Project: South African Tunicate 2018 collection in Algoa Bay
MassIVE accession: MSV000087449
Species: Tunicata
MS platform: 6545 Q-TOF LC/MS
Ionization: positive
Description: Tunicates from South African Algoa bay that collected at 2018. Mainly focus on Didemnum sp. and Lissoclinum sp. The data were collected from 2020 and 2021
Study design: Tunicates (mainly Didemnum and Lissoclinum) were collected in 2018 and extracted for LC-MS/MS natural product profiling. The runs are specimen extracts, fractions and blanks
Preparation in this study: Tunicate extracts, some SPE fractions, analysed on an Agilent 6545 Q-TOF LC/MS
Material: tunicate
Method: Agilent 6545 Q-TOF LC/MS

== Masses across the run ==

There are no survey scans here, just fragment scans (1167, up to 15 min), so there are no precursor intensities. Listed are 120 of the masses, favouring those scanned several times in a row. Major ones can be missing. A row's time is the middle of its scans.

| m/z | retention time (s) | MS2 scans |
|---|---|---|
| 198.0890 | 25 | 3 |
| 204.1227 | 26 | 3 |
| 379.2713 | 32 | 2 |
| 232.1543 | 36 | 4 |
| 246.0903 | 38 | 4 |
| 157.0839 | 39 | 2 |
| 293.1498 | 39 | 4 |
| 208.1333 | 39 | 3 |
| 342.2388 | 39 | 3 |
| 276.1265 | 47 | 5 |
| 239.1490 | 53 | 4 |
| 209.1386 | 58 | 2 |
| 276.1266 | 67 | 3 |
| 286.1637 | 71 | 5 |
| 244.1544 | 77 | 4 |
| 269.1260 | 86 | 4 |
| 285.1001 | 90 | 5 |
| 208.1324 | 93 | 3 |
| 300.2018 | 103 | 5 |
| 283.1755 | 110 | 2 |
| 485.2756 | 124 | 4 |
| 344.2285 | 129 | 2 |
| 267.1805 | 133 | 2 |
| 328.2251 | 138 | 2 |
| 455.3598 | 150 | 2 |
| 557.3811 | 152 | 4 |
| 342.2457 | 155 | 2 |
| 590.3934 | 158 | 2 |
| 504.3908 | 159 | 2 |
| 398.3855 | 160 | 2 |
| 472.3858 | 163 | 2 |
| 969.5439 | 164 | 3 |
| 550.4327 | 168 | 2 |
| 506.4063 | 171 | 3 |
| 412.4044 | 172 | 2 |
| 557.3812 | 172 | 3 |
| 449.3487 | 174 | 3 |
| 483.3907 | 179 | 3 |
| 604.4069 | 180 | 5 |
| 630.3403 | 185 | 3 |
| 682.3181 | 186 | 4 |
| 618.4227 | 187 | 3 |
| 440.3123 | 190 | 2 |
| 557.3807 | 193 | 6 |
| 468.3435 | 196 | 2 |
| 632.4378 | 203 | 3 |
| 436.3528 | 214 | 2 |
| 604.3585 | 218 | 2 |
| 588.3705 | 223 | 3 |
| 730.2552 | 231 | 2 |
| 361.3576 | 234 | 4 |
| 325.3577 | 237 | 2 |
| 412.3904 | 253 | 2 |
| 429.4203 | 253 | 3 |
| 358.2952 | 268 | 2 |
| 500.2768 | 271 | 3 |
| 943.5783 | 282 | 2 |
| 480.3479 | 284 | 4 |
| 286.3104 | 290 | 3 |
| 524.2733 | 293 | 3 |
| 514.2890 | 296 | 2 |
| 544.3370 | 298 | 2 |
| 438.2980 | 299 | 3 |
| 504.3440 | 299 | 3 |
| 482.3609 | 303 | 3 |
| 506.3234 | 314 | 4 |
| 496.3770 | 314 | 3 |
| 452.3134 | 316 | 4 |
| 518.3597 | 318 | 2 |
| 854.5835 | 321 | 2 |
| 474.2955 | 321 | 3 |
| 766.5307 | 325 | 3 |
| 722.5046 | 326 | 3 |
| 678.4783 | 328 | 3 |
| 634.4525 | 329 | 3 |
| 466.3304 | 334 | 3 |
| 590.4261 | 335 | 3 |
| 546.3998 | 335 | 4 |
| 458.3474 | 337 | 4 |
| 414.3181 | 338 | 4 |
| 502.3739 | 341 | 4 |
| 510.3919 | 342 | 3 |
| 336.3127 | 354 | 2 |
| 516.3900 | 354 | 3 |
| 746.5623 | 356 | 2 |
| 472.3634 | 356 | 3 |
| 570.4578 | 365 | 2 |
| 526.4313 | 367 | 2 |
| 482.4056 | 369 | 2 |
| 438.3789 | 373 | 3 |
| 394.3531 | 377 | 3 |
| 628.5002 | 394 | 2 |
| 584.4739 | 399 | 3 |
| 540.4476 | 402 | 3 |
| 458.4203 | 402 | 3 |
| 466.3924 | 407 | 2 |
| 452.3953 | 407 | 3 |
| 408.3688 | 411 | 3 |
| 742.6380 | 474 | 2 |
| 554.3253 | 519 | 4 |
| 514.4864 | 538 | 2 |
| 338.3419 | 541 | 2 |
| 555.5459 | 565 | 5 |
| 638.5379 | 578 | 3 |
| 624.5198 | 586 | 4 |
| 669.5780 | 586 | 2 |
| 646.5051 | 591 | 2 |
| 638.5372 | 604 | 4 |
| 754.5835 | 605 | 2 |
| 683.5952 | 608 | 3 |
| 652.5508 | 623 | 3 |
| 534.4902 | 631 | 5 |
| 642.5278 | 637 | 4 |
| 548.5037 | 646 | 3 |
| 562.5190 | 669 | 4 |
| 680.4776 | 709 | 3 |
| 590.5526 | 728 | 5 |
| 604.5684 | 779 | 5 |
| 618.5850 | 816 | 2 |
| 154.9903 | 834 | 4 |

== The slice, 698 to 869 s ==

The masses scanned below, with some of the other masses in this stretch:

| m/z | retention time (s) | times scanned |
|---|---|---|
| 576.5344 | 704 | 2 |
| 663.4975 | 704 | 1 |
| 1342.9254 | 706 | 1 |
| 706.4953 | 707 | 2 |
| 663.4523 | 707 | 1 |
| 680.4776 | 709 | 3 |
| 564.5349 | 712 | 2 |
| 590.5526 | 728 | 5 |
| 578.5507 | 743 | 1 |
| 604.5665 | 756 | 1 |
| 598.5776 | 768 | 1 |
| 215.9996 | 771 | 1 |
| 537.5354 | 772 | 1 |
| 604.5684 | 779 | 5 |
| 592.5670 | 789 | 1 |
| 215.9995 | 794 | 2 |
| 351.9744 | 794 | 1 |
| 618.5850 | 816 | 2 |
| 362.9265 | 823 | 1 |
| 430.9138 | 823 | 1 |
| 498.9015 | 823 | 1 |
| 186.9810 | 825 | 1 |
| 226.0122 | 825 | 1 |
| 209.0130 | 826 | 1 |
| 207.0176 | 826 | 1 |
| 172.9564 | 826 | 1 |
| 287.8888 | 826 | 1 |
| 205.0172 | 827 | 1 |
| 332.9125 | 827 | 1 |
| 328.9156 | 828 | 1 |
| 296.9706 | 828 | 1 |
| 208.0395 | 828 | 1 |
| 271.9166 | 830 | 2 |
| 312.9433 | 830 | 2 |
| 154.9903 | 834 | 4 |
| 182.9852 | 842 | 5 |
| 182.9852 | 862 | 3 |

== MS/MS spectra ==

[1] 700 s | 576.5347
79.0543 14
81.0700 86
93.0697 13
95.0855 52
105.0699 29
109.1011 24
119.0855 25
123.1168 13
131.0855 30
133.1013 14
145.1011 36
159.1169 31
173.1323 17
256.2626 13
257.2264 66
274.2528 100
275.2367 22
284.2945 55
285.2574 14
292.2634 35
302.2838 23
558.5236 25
Likely formula C37H69NO3 ([M+H]+, ion C37H70NO3+). (p = 0.92). Likely class: Sphingolipids.
Peak formulas, by exact mass:
- 558.5236: C37H68NO2+ (H2O lost)
- 302.2838: C21H36N+
- 292.2634: C19H34NO+
- 285.2574: C21H33+
- 284.2945: C18H38NO+
- 275.2367: C19H31O+
- 274.2528: C19H32N+
- 257.2264: C19H29+
- 256.2626: C16H34NO+
- 173.1323: C13H17+
- 159.1169: C12H15+
- 145.1011: C11H13+
- 133.1013: C10H13+
- 131.0855: C10H11+
- 123.1168: C9H15+
- 119.0855: C9H11+
- 109.1011: C8H13+
- 105.0699: C8H9+
- 95.0855: C7H11+
- 93.0697: C7H9+
- 81.0700: C6H9+
- 79.0543: C6H7+

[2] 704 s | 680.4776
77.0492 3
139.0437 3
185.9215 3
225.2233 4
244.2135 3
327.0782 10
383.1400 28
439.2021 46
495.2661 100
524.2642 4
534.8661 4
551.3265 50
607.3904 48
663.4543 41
Likely Tris(2,4-di-tert-butylphenyl)phosphate, CC(C)(C)c1ccc(OP(=O)(Oc2ccc(C(C)(C)C)cc2C(C)(C)C)Oc2ccc(C(C)(C)C)cc2C(C)(C)C)c(C(C)(C)C)c1 (C42H63O4P, [M+NH4]+). (p = 0.84).
Possible structures for C42H63O4P [M+NH4]+ (probability):
- Tris(2,4-di-tert-butylphenyl)phosphate, CC(C)(C)c1ccc(OP(=O)(Oc2ccc(C(C)(C)C)cc2C(C)(C)C)Oc2ccc(C(C)(C)C)cc2C(C)(C)C)c(C(C)(C)C)c1 (0.84)
- something else (0.16)
Peak formulas, by exact mass:
- 663.4543: C42H64O4P+ (NH3 lost)
- 607.3904: C38H56O4P+ (C4H11N lost)
- 551.3265: C34H48O4P+ (C8H19N lost)
- 495.2661: C30H40O4P+ (C12H27N lost)
- 439.2021: C26H32O4P+
- 383.1400: C22H24O4P+
- 327.0782: C18H16O4P+

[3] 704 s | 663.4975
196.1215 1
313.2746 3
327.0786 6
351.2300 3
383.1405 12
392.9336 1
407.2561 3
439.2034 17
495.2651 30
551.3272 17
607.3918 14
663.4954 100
Tentative composition C41H68NaO5+. Another ion of the same compound would help confirm this.

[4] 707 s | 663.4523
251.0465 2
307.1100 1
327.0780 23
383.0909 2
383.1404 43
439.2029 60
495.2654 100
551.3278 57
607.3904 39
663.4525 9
Elutes with scan 2, and together they fit one molecule, C42H63O4P, as [M+NH4]+ there and [M+H]+ here. C42H63O4P, seen as [M+H]+. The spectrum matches Tris(2,4-di-tert-butylphenyl)phosphate, CC(C)(C)c1ccc(OP(=O)(Oc2ccc(C(C)(C)C)cc2C(C)(C)C)Oc2ccc(C(C)(C)C)cc2C(C)(C)C)c(C(C)(C)C)c1 (MSI level 2). Belongs to Organic acids and derivatives / Organic phosphoric acids and derivatives.
Peak formulas, by exact mass:
- 663.4525: precursor
- 607.3904: C38H56O4P+ (C4H8 lost)
- 551.3278: C34H48O4P+ (C8H16 lost)
- 495.2654: C30H40O4P+ (C12H24 lost)
- 439.2029: C26H32O4P+
- 383.1404: C22H24O4P+

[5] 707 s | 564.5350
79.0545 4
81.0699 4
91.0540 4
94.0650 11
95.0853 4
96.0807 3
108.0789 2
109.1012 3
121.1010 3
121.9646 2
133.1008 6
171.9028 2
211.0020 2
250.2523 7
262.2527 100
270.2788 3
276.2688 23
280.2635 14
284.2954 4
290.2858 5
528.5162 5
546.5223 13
Tentatively the lipid Cer 36:2;O2 (C36H69NO3, [M+H]+). (p = 0.61).
Peak formulas, by exact mass:
- 546.5223: C36H68NO2+ (H2O lost)
- 528.5162: C36H66NO+ (2 H2O lost)
- 280.2635: C18H34NO+
- 276.2688: C19H34N+
- 262.2527: C18H32N+
- 250.2523: C17H32N+
- 133.1008: C10H13+
- 94.0650: C6H8N+
- 91.0540: C7H7+
- 81.0699: C6H9+
- 79.0545: C6H7+

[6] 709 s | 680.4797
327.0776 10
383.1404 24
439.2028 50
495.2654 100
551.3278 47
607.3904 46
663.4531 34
Likely Tris(2,4-di-tert-butylphenyl)phosphate, CC(C)(C)c1ccc(OP(=O)(Oc2ccc(C(C)(C)C)cc2C(C)(C)C)Oc2ccc(C(C)(C)C)cc2C(C)(C)C)c(C(C)(C)C)c1 (C42H63O4P, [M+NH4]+). (p = 0.84). Likely class: Organic phosphoric acids and derivatives.
Possible structures for C42H63O4P [M+NH4]+ (probability):
- Tris(2,4-di-tert-butylphenyl)phosphate, CC(C)(C)c1ccc(OP(=O)(Oc2ccc(C(C)(C)C)cc2C(C)(C)C)Oc2ccc(C(C)(C)C)cc2C(C)(C)C)c(C(C)(C)C)c1 (0.84)
- something else (0.16)
Peak formulas, by exact mass:
- 663.4531: C42H64O4P+ (NH3 lost)
- 607.3904: C38H56O4P+ (C4H11N lost)
- 551.3278: C34H48O4P+ (C8H19N lost)
- 495.2654: C30H40O4P+ (C12H27N lost)
- 439.2028: C26H32O4P+
- 383.1404: C22H24O4P+
- 327.0776: C18H16O4P+

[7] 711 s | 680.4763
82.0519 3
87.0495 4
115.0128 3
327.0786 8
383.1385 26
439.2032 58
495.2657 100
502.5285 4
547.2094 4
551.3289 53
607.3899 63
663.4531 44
Likely Tris(2,4-di-tert-butylphenyl)phosphate, CC(C)(C)c1ccc(OP(=O)(Oc2ccc(C(C)(C)C)cc2C(C)(C)C)Oc2ccc(C(C)(C)C)cc2C(C)(C)C)c(C(C)(C)C)c1 (C42H63O4P, [M+NH4]+). (p = 0.84). Likely class: Organic phosphoric acids and derivatives.
Possible structures for C42H63O4P [M+NH4]+ (probability):
- Tris(2,4-di-tert-butylphenyl)phosphate, CC(C)(C)c1ccc(OP(=O)(Oc2ccc(C(C)(C)C)cc2C(C)(C)C)Oc2ccc(C(C)(C)C)cc2C(C)(C)C)c(C(C)(C)C)c1 (0.84)
- something else (0.16)
Peak formulas, by exact mass:
- 663.4531: C42H64O4P+ (NH3 lost)
- 607.3899: C38H56O4P+ (C4H11N lost)
- 551.3289: C34H48O4P+ (C8H19N lost)
- 495.2657: C30H40O4P+ (C12H27N lost)
- 439.2032: C26H32O4P+
- 383.1385: C22H24O4P+

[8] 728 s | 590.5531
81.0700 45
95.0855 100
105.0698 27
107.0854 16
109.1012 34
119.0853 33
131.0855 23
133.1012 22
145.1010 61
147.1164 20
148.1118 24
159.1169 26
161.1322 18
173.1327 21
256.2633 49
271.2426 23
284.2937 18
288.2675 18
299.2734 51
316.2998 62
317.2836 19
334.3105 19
Likely the lipid Cer 38:3;O2 (C38H71NO3, [M+H]+). (p = 0.89).
Peak formulas, by exact mass:
- 334.3105: C22H40NO+
- 317.2836: C22H37O+
- 316.2998: C22H38N+
- 299.2734: C22H35+
- 288.2675: C20H34N+
- 284.2937: C18H38NO+
- 271.2426: C20H31+
- 256.2633: C16H34NO+
- 173.1327: C13H17+
- 161.1322: C12H17+
- 159.1169: C12H15+
- 148.1118: C10H14N+
- 147.1164: C11H15+
- 145.1010: C11H13+
- 133.1012: C10H13+
- 131.0855: C10H11+
- 119.0853: C9H11+
- 109.1012: C8H13+
- 107.0854: C8H11+
- 105.0698: C8H9+
- 95.0855: C7H11+
- 81.0700: C6H9+

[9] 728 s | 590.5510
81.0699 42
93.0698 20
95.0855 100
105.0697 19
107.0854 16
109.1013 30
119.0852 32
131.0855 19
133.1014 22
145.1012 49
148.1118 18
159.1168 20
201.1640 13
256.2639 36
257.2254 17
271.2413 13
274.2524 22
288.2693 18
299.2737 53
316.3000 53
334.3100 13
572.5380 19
Likely the lipid Cer 38:3;O2 (C38H71NO3, [M+H]+). (p = 0.89).
Peak formulas, by exact mass:
- 572.5380: C38H70NO2+ (H2O lost)
- 334.3100: C22H40NO+
- 316.3000: C22H38N+
- 299.2737: C22H35+
- 288.2693: C20H34N+
- 274.2524: C19H32N+
- 271.2413: C20H31+
- 257.2254: C19H29+
- 256.2639: C16H34NO+
- 201.1640: C15H21+
- 159.1168: C12H15+
- 148.1118: C10H14N+
- 145.1012: C11H13+
- 133.1014: C10H13+
- 131.0855: C10H11+
- 119.0852: C9H11+
- 109.1013: C8H13+
- 107.0854: C8H11+
- 105.0697: C8H9+
- 95.0855: C7H11+
- 93.0698: C7H9+
- 81.0699: C6H9+

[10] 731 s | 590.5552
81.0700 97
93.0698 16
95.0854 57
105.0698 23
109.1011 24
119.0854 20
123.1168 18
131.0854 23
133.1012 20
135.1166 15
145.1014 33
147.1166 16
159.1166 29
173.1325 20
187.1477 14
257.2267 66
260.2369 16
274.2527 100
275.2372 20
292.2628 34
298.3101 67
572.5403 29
Fragments with one fitting formula: 173.1325 C13H17+, 159.1166 C12H15+, 147.1166 C11H15+, 145.1014 C11H13+, 135.1166 C10H15+, 133.1012 C10H13+, 131.0854 C10H11+, 123.1168 C9H15+, 119.0854 C9H11+, 109.1011 C8H13+, 105.0698 C8H9+, 95.0854 C7H11+, 93.0698 C7H9+, 81.0700 C6H9+. No confident formula. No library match.

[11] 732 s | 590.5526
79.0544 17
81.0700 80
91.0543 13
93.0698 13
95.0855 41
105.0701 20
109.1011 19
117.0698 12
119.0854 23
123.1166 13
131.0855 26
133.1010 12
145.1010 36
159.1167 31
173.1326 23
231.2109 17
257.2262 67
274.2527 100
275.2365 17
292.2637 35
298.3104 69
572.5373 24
Likely the lipid Cer 38:3;O2 (C38H71NO3, [M+H]+). This scan alone may not settle the call. (p = 0.75).
Peak formulas, by exact mass:
- 572.5373: C38H70NO2+ (H2O lost)
- 298.3104: C19H40NO+
- 292.2637: C19H34NO+
- 275.2365: C19H31O+
- 274.2527: C19H32N+
- 257.2262: C19H29+
- 231.2109: C17H27+
- 173.1326: C13H17+
- 159.1167: C12H15+
- 145.1010: C11H13+
- 133.1010: C10H13+
- 131.0855: C10H11+
- 123.1166: C9H15+
- 119.0854: C9H11+
- 117.0698: C9H9+
- 109.1011: C8H13+
- 105.0701: C8H9+
- 95.0855: C7H11+
- 93.0698: C7H9+
- 91.0543: C7H7+
- 81.0700: C6H9+
- 79.0544: C6H7+

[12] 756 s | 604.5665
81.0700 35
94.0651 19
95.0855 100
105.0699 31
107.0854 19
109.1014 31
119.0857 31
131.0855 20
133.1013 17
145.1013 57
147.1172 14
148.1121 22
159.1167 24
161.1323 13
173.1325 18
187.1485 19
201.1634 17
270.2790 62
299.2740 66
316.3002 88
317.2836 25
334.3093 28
Tentative composition C39H74NO3+. (p = 0.59).
Peak formulas, by exact mass:
- 334.3093: C22H40NO+
- 317.2836: C22H37O+
- 316.3002: C22H38N+
- 299.2740: C22H35+
- 270.2790: C17H36NO+
- 201.1634: C15H21+
- 187.1485: C14H19+
- 173.1325: C13H17+
- 161.1323: C12H17+
- 159.1167: C12H15+
- 148.1121: C10H14N+
- 147.1172: C11H15+
- 145.1013: C11H13+
- 133.1013: C10H13+
- 131.0855: C10H11+
- 119.0857: C9H11+
- 109.1014: C8H13+
- 107.0854: C8H11+
- 105.0699: C8H9+
- 95.0855: C7H11+
- 94.0651: C6H8N+
- 81.0700: C6H9+

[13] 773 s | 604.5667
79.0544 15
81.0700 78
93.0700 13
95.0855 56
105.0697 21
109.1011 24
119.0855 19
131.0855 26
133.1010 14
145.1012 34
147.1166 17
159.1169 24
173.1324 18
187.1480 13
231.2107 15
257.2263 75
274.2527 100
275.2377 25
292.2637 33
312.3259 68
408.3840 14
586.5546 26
Formula only (level 4): C39H73NO3, [M+H]+.
Peak formulas, by exact mass:
- 586.5546: C39H72NO2+ (H2O lost)
- 408.3840: C26H50NO2+ (C13H24O lost)
- 312.3259: C20H42NO+
- 292.2637: C19H34NO+
- 275.2377: C19H31O+
- 274.2527: C19H32N+
- 257.2263: C19H29+
- 231.2107: C17H27+
- 187.1480: C14H19+
- 173.1324: C13H17+
- 159.1169: C12H15+
- 147.1166: C11H15+
- 145.1012: C11H13+
- 133.1010: C10H13+
- 131.0855: C10H11+
- 119.0855: C9H11+
- 109.1011: C8H13+
- 105.0697: C8H9+
- 95.0855: C7H11+
- 93.0700: C7H9+
- 81.0700: C6H9+
- 79.0544: C6H7+

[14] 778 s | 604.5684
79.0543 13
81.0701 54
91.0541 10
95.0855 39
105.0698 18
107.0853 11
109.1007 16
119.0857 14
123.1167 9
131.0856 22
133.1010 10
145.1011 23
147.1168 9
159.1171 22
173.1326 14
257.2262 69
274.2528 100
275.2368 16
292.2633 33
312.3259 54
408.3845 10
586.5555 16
Losses from the precursor: H2O to 586.5555. Tentative formulas, best first: C39H74NO3+, score 0.85. The first would be C39H73NO3 as [M+H]+. Under C39H74NO3+: assigned ions: 586.5555 C39H72NO2+, 408.3845 C26H50NO2+, 312.3259 C20H42NO+, 292.2633 C19H34NO+, 275.2368 C19H31O+, 274.2528 C19H32N+, 257.2262 C19H29+, 173.1326 C13H17+, 159.1171 C12H15+, 147.1168 C11H15+, 145.1011 C11H13+, 133.1010 C10H13+, 131.0856 C10H11+, 123.1167 C9H15+, 119.0857 C9H11+, 109.1007 C8H13+, 107.0853 C8H11+, 105.0698 C8H9+, 95.0855 C7H11+, 91.0541 C7H7+, 81.0701 C6H9+, 79.0543 C6H7+. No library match.

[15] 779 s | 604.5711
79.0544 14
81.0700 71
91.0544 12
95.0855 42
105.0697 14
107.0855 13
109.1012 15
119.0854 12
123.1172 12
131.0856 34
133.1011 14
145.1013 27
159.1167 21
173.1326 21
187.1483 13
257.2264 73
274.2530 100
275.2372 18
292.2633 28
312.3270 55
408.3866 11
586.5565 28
Fragments with one fitting formula: 173.1326 C13H17+, 159.1167 C12H15+, 145.1013 C11H13+, 133.1011 C10H13+, 131.0856 C10H11+, 123.1172 C9H15+, 119.0854 C9H11+, 109.1012 C8H13+, 107.0855 C8H11+, 105.0697 C8H9+, 95.0855 C7H11+, 91.0544 C7H7+, 81.0700 C6H9+, 79.0544 C6H7+. No confident formula. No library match.

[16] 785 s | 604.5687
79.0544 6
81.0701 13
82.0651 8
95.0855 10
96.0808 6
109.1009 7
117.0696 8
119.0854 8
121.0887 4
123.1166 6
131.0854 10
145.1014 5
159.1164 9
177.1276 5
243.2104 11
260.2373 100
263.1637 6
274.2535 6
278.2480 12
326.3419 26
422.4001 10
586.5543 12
Tentative formulas, best first: C39H74NO3+, score 0.83. The first would be C39H73NO3 as [M+H]+. Under C39H74NO3+: fragments: 586.5543 C39H72NO2+, 422.4001 C27H52NO2+, 326.3419 C21H44NO+, 278.2480 C18H32NO+, 274.2535 C19H32N+, 263.1637 C16H23O3+, 260.2373 C18H30N+, 243.2104 C18H27+, 177.1276 C12H17O+, 159.1164 C12H15+, 145.1014 C11H13+, 131.0854 C10H11+, 123.1166 C9H15+, 119.0854 C9H11+, 117.0696 C9H9+, 109.1009 C8H13+, 96.0808 C6H10N+, 95.0855 C7H11+, 82.0651 C5H8N+, 81.0701 C6H9+, 79.0544 C6H7+. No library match.

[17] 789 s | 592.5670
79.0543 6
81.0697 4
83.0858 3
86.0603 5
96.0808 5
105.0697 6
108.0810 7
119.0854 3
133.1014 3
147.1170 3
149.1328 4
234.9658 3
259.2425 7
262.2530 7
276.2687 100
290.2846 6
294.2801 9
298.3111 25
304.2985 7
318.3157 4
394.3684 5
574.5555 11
Likely the lipid Cer 38:2;O2 (C38H73NO3, [M+H]+). (p = 0.73).
Peak formulas, by exact mass:
- 574.5555: C38H72NO2+ (H2O lost)
- 394.3684: C25H48NO2+ (C13H26O lost)
- 304.2985: C21H38N+
- 298.3111: C19H40NO+
- 294.2801: C19H36NO+
- 290.2846: C20H36N+
- 276.2687: C19H34N+
- 262.2530: C18H32N+
- 259.2425: C19H31+
- 108.0810: C7H10N+
- 105.0697: C8H9+
- 96.0808: C6H10N+
- 86.0603: C4H8NO+
- 79.0543: C6H7+

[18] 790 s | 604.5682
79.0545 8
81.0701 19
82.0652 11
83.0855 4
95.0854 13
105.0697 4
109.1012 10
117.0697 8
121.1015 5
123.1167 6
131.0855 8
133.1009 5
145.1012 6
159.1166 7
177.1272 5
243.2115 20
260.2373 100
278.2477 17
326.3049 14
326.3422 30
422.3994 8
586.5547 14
Tentative formulas, best first: C39H74NO3+, score 0.89. The first would be C39H73NO3 as [M+H]+. Under C39H74NO3+: assigned product ions: 586.5547 C39H72NO2+, 422.3994 C27H52NO2+, 326.3422 C21H44NO+, 326.3049 C20H40NO2+, 278.2477 C18H32NO+, 260.2373 C18H30N+, 243.2115 C18H27+, 177.1272 C12H17O+, 159.1166 C12H15+, 145.1012 C11H13+, 133.1009 C10H13+, 131.0855 C10H11+, 123.1167 C9H15+, 121.1015 C9H13+, 117.0697 C9H9+, 109.1012 C8H13+, 105.0697 C8H9+, 95.0854 C7H11+, 83.0855 C6H11+, 82.0652 C5H8N+, 81.0701 C6H9+, 79.0545 C6H7+. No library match.

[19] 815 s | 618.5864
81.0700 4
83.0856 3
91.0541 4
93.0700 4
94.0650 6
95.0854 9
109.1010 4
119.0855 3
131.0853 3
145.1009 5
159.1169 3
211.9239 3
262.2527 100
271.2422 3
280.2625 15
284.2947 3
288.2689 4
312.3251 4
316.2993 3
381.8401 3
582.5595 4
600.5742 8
Tentatively the lipid Cer 40:3;O2 (C40H75NO3, [M+H]+). (p = 0.55).
Peak formulas, by exact mass:
- 600.5742: C40H74NO2+ (H2O lost)
- 582.5595: C40H72NO+ (2 H2O lost)
- 280.2625: C18H34NO+
- 262.2527: C18H32N+
- 145.1009: C11H13+
- 95.0854: C7H11+
- 94.0650: C6H8N+
- 81.0700: C6H9+

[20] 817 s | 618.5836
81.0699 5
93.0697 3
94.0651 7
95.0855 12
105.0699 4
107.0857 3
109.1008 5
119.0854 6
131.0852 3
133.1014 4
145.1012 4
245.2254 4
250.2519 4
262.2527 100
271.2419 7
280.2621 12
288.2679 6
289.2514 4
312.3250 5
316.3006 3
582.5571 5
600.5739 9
Tentatively the lipid Cer 40:3;O2 (C40H75NO3, [M+H]+). (p = 0.56).
Peak formulas, by exact mass:
- 600.5739: C40H74NO2+ (H2O lost)
- 312.3250: C20H42NO+
- 288.2679: C20H34N+
- 280.2621: C18H34NO+
- 271.2419: C20H31+
- 262.2527: C18H32N+
- 250.2519: C17H32N+
- 145.1012: C11H13+
- 119.0854: C9H11+
- 109.1008: C8H13+
- 105.0699: C8H9+
- 95.0855: C7H11+
- 94.0651: C6H8N+
- 81.0699: C6H9+

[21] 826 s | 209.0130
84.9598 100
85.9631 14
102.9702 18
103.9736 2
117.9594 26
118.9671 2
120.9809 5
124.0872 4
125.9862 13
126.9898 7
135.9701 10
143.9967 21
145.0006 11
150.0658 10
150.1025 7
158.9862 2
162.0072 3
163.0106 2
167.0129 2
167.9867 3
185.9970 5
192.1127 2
Likely inorganic or metal-containing ion. (p = 0.80)

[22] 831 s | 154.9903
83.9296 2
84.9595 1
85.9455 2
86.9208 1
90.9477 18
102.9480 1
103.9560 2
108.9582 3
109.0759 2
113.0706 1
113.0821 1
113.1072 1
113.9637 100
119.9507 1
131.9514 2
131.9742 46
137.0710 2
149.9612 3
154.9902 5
Likely inorganic or metal-containing ion. (p = 0.80)

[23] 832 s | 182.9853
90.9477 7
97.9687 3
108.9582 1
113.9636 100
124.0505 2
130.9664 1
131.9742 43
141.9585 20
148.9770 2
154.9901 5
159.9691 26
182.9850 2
Likely inorganic or metal-containing ion. (p = 0.80)

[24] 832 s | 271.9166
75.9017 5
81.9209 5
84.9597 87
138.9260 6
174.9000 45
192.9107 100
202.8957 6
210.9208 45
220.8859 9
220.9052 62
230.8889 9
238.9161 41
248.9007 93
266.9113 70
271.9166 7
Likely inorganic or metal-containing ion. (p = 0.80)

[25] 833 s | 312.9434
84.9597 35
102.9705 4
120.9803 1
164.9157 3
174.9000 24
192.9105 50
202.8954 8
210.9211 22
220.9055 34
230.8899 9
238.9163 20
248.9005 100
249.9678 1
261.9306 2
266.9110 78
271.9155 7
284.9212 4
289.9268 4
Likely inorganic or metal-containing ion. (p = 0.80)

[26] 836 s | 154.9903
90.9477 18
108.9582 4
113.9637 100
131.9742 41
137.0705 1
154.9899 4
Likely inorganic or metal-containing ion. (p = 0.80)

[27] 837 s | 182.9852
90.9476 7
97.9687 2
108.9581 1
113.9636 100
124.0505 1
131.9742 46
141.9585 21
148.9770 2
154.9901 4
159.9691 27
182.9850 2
Likely inorganic or metal-containing ion. (p = 0.80)

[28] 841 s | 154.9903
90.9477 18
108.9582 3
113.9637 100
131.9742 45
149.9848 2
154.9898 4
Likely inorganic or metal-containing ion. (p = 0.80)

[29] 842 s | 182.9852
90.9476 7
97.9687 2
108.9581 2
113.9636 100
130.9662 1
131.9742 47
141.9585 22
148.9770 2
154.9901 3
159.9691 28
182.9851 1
Likely inorganic or metal-containing ion. (p = 0.80)

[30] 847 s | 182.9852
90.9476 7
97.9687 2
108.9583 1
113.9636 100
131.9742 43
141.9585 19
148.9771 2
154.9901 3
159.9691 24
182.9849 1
Likely inorganic or metal-containing ion. (p = 0.80)

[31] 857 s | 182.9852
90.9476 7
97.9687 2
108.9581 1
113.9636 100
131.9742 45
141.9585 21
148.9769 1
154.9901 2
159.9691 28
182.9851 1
Likely inorganic or metal-containing ion. (p = 0.80)

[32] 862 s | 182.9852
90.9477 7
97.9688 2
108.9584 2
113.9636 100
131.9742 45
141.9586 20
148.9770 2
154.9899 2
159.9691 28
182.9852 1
Likely inorganic or metal-containing ion. (p = 0.80)

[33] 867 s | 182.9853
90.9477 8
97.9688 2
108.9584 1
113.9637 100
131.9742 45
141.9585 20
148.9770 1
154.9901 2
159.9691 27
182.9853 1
Likely inorganic or metal-containing ion. (p = 0.80)

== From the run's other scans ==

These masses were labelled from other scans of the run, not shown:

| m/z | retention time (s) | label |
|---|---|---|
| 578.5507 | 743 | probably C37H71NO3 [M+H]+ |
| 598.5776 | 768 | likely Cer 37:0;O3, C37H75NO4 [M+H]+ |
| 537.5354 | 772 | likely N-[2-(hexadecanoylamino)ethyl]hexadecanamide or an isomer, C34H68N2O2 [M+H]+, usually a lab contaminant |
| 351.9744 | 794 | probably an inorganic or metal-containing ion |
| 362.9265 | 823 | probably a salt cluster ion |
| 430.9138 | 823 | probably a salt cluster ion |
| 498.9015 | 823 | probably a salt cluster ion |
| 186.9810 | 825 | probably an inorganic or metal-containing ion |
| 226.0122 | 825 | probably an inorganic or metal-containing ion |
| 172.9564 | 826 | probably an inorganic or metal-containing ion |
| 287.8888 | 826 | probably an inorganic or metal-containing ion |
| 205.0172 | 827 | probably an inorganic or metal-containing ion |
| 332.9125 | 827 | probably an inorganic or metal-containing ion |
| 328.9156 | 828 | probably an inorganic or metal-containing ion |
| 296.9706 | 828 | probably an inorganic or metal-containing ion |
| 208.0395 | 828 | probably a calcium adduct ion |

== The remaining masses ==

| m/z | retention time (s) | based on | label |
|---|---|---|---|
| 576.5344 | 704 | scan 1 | probably C37H69NO3 [M+H]+ |
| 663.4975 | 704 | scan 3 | tentatively C41H68NaO5+ |
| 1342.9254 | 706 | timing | probably [2M+NH4]+ of the molecule that gives 663.4523 (putatively Tris(2,4-di-tert-butylphenyl)phosphate), usually a lab contaminant |
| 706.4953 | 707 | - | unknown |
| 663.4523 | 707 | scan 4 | putatively Tris(2,4-di-tert-butylphenyl)phosphate, C42H63O4P [M+H]+, usually a lab contaminant |
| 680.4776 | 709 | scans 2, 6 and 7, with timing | probably [M+NH4]+ of the molecule that gives 663.4523 (putatively Tris(2,4-di-tert-butylphenyl)phosphate), usually a lab contaminant |
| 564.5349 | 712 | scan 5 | tentatively Cer 36:2;O2, C36H69NO3 [M+H]+ |
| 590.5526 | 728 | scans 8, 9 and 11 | likely Cer 38:3;O2, C38H71NO3 [M+H]+ |
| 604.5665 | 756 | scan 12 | tentatively C39H74NO3+ |
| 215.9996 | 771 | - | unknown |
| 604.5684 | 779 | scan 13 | probably C39H73NO3 [M+H]+ |
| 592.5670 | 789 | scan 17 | likely Cer 38:2;O2, C38H73NO3 [M+H]+ |
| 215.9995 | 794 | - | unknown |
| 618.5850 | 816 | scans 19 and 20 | tentatively Cer 40:3;O2, C40H75NO3 [M+H]+ |
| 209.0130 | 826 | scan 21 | probably an inorganic or metal-containing ion |
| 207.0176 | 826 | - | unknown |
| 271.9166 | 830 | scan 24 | probably an inorganic or metal-containing ion |
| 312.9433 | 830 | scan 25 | probably an inorganic or metal-containing ion |
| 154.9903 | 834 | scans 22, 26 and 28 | probably an inorganic or metal-containing ion |
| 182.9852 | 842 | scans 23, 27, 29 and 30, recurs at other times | probably an inorganic or metal-containing ion (perhaps background, or a peak's tail) |
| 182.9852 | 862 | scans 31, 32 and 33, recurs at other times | probably an inorganic or metal-containing ion (perhaps background, or a peak's tail) |

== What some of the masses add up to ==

- At 707 s, 3 masses probably come from one molecule, putatively Tris(2,4-di-tert-butylphenyl)phosphate (C42H63O4P), usually a lab contaminant: 663.4523 [M+H]+, 680.4776 [M+NH4]+ and 1342.9254 [2M+NH4]+.